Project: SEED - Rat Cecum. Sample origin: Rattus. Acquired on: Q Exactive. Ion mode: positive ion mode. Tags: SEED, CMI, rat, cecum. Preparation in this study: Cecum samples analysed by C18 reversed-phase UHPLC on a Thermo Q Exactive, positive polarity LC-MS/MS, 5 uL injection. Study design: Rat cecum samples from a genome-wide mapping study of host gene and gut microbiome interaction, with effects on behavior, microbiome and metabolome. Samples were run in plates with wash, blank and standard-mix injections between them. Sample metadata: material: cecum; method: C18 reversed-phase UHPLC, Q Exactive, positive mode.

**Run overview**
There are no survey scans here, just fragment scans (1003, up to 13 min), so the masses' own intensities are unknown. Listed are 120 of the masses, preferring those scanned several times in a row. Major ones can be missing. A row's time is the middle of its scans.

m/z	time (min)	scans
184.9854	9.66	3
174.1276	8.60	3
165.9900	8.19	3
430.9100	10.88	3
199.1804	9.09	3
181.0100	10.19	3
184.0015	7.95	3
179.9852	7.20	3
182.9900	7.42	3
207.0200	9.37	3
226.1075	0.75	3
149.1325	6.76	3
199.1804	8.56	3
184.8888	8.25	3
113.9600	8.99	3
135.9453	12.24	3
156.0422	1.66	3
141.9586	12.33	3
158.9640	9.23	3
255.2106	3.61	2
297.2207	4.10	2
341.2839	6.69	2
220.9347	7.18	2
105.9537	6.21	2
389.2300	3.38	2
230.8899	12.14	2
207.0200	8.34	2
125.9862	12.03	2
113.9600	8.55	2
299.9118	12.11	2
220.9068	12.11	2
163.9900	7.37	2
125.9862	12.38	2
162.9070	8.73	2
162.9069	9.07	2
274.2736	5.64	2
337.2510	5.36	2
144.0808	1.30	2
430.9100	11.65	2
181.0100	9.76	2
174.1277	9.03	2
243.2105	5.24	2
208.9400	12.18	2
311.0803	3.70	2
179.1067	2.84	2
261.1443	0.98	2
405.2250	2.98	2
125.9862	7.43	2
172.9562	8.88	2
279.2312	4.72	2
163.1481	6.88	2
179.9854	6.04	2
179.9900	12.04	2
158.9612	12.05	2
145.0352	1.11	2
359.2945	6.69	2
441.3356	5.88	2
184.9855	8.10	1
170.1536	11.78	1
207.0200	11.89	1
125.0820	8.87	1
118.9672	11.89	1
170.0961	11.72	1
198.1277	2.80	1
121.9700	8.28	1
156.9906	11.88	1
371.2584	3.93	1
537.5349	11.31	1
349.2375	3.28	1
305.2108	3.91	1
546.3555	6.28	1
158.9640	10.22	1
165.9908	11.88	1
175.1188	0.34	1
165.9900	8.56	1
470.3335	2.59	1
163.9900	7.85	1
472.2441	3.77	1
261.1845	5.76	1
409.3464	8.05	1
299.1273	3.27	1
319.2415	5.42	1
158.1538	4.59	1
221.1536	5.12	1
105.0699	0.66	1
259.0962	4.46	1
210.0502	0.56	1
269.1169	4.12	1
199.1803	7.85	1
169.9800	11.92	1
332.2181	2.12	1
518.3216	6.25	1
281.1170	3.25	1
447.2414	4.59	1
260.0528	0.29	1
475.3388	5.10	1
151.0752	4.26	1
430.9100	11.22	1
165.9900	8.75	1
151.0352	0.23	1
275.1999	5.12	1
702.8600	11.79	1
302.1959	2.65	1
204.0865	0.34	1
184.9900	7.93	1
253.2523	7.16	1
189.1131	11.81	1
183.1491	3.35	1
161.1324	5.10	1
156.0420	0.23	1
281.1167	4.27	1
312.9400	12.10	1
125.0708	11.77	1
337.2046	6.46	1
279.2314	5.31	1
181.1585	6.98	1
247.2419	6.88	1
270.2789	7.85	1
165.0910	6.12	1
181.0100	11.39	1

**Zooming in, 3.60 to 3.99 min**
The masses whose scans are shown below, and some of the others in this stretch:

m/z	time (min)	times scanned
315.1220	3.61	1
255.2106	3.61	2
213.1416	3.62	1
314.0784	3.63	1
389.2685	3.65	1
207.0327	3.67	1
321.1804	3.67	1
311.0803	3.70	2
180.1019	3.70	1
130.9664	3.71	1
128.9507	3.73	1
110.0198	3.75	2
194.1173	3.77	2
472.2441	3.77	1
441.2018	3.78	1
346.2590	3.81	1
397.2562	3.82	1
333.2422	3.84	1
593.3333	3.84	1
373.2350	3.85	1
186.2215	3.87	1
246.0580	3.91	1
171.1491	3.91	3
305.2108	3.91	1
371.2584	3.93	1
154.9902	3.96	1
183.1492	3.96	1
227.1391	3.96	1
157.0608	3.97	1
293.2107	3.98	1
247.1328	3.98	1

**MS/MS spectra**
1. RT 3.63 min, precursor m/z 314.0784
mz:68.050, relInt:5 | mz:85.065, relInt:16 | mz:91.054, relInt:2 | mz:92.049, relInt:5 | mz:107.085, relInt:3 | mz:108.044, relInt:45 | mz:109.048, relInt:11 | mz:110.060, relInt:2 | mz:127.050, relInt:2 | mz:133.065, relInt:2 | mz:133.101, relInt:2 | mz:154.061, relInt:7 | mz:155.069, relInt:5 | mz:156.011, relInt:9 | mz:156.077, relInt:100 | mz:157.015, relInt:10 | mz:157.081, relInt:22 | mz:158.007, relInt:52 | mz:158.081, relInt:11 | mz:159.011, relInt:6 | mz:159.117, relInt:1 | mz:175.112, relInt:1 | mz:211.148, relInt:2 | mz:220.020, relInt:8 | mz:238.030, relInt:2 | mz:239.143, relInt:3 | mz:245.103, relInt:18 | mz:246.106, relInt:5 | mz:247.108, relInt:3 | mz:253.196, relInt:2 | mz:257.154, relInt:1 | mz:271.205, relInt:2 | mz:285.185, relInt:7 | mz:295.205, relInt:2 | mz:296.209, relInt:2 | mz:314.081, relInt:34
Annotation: By mass alone: 158.081 C7H12NO3+, 156.077 C6H10N3O2+, 108.044 C6H6NO+, 92.049 C6H6N+, 85.065 C5H9O+. No confident formula. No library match.

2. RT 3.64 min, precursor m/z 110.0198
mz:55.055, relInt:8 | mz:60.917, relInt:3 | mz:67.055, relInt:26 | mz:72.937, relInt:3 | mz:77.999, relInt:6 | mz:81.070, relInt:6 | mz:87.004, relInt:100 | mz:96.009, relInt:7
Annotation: Reads as inorganic or metal-containing ion. This scan alone may not settle the call.

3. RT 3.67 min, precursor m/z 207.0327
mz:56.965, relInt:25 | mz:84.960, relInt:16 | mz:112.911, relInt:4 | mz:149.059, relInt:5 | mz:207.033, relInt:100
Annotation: Reads as inorganic or metal-containing ion.

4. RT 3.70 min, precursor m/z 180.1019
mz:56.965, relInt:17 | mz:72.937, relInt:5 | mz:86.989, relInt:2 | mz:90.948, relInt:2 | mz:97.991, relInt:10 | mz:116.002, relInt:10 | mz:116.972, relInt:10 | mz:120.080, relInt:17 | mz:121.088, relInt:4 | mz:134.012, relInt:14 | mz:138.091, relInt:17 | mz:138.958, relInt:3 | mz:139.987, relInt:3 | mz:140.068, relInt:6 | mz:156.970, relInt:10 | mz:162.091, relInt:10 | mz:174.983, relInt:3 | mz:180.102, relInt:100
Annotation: Losses from the precursor: H2O to 162.091, C2H2O to 138.091, C2H4O2 to 120.080. The ion is C10H14NO2+.

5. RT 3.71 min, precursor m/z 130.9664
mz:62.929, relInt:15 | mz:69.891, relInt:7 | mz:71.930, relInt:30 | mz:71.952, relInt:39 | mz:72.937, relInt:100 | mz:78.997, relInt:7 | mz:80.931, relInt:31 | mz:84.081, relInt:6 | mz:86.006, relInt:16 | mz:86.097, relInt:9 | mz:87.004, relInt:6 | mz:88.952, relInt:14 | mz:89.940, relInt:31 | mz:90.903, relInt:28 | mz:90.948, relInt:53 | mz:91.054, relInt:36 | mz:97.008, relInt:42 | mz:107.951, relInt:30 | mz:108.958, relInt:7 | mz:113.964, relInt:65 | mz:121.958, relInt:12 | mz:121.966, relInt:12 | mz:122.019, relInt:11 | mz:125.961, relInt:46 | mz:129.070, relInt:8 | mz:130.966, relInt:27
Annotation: Reads as inorganic or metal-containing ion.

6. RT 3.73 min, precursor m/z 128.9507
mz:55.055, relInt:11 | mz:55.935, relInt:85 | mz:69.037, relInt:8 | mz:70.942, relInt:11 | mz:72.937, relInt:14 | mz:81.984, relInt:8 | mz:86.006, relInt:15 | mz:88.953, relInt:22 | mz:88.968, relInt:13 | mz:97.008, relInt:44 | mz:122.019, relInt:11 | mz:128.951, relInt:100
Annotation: Reads as inorganic or metal-containing ion.

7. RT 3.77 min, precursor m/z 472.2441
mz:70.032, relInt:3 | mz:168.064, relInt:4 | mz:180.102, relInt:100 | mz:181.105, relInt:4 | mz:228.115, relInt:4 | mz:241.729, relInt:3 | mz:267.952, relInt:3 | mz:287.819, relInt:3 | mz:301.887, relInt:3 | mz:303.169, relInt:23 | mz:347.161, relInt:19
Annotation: Ranked ion formulas (unconfirmed): C25H34N3O6+ 0.36. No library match.

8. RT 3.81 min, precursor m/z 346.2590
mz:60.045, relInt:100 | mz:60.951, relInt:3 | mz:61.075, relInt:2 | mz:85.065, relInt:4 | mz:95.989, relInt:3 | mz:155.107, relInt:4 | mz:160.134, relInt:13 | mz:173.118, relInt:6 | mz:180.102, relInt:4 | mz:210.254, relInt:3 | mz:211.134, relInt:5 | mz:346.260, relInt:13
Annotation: Best ion formula, uncertain: C18H36NO5+. This scan alone may not settle the call.

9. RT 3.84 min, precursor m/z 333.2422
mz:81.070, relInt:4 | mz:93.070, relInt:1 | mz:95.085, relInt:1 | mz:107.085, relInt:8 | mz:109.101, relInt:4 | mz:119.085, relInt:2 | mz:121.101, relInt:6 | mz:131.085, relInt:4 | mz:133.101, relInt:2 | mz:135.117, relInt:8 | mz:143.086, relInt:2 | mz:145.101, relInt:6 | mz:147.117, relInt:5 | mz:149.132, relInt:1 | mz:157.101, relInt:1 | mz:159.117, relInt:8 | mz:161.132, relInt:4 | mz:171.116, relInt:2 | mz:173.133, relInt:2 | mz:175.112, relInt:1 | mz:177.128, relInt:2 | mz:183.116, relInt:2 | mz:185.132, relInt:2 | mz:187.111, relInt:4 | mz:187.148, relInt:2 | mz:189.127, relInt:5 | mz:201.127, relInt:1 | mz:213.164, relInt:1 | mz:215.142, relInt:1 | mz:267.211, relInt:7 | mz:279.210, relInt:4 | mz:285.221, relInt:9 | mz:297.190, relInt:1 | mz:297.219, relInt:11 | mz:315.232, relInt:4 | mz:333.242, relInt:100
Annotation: Losses from the precursor: H2O to 315.232, 3 H2O to 279.210. The ion is C21H33O3+. Class: Steroids and steroid derivatives.

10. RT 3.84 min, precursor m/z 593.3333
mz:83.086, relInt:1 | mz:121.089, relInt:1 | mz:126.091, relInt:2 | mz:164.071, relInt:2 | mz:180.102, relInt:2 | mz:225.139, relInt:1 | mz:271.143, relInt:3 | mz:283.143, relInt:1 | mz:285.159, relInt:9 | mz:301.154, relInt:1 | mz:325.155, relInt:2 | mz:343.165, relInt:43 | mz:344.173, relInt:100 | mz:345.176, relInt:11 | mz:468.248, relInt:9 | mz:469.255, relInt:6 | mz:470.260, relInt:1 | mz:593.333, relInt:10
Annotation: Likely formula C33H44N4O6 ([M+H]+, ion C33H45N4O6+).
Structure candidates for C33H44N4O6 [M+H]+, most likely first: 0.16 CCC1=C(C)C(Cc2[nH]c(C=C3N=C(CC4NC(=O)C(C)C4CC)C(C)=C3CCC(=O)O)c(CCC(=O)O)c2C)NC1=O (in silico); 0.84 not listed

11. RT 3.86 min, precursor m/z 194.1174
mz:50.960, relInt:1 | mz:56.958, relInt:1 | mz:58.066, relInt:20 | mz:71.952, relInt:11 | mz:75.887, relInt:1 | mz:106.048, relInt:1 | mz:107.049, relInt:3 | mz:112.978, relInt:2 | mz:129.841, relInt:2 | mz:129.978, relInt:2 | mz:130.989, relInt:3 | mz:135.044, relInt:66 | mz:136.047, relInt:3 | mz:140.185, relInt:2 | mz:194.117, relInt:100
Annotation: Losses from the precursor: C3H9N to 135.044. Likely formula C11H16NO2 ([M]+, ion C11H16NO2+).
Structure candidates for C11H16NO2 [M]+, most likely first: 0.48 (4-carboxyphenyl)methyl-trimethylazanium, C[N+](C)(C)Cc1ccc(C(=O)O)cc1; 0.03 (3-carboxyphenyl)methyl-trimethylazanium, C[N+](C)(C)Cc1cccc(C(=O)O)c1; 0.49 not listed

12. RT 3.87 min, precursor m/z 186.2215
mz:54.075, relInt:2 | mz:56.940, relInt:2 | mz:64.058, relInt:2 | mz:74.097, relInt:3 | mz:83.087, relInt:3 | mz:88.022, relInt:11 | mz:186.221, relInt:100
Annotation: The ion is C12H28N+. This scan alone may not settle the call.

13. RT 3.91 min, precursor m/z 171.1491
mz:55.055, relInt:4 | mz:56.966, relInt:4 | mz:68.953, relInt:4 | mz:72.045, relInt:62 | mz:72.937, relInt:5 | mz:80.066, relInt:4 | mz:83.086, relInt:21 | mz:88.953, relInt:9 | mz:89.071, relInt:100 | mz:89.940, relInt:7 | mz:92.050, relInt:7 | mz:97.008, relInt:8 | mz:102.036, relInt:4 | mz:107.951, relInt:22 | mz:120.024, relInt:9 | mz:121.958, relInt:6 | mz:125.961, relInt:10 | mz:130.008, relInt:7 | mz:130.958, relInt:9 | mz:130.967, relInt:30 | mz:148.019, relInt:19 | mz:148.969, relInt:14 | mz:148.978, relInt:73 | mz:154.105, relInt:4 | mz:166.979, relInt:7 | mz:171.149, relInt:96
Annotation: Tentatively 3-Cyclohexyl-1,1-dimethylurea, CN(C)C(=O)NC1CCCCC1 (C9H18N2O, [M+H]+).
Structure candidates for C9H18N2O [M+H]+, most likely first: 0.59 3-Cyclohexyl-1,1-dimethylurea, CN(C)C(=O)NC1CCCCC1; 0.41 not listed

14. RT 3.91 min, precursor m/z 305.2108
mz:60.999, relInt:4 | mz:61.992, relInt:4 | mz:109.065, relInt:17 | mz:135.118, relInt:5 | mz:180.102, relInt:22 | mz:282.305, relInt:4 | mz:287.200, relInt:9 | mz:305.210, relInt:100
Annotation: Losses from the precursor: H2O to 287.200. The ion is C19H29O3+. This scan alone may not settle the call.

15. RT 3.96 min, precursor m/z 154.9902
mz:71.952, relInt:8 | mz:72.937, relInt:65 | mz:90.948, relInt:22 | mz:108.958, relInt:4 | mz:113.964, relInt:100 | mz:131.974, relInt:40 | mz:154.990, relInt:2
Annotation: Reads as inorganic or metal-containing ion.

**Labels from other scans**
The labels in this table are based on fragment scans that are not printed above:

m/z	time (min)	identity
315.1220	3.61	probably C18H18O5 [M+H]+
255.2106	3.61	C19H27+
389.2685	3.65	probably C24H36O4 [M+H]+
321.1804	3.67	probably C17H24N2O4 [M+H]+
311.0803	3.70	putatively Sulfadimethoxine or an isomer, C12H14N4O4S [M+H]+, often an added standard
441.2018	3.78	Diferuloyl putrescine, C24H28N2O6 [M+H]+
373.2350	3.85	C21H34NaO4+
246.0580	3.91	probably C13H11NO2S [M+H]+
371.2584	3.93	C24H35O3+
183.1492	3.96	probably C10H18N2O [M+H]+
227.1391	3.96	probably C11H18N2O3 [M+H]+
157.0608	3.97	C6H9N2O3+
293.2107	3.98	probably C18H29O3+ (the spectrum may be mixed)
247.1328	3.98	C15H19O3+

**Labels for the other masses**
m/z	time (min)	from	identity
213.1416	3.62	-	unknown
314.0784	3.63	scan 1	unknown
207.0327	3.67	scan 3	probably an inorganic or metal-containing ion
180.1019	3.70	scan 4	probably C10H14NO2+
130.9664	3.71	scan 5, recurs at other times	probably an inorganic or metal-containing ion (perhaps background, or a peak's tail)
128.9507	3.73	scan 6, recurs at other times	probably an inorganic or metal-containing ion (perhaps background, or a peak's tail)
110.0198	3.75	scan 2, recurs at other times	probably an inorganic or metal-containing ion (perhaps background, or a peak's tail)
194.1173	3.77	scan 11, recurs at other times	probably C11H16NO2 [M]+ (perhaps background, or a peak's tail)
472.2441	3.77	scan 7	unknown
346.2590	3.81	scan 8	tentatively C18H36NO5+
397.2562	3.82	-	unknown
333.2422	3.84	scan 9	C21H33O3+
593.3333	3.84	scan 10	probably C33H44N4O6 [M+H]+
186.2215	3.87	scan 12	probably C12H28N+
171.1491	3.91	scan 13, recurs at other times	tentatively 3-Cyclohexyl-1,1-dimethylurea, C9H18N2O [M+H]+ (perhaps background, or a peak's tail)
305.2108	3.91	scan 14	probably C19H29O3+
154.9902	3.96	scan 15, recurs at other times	probably an inorganic or metal-containing ion (perhaps background, or a peak's tail)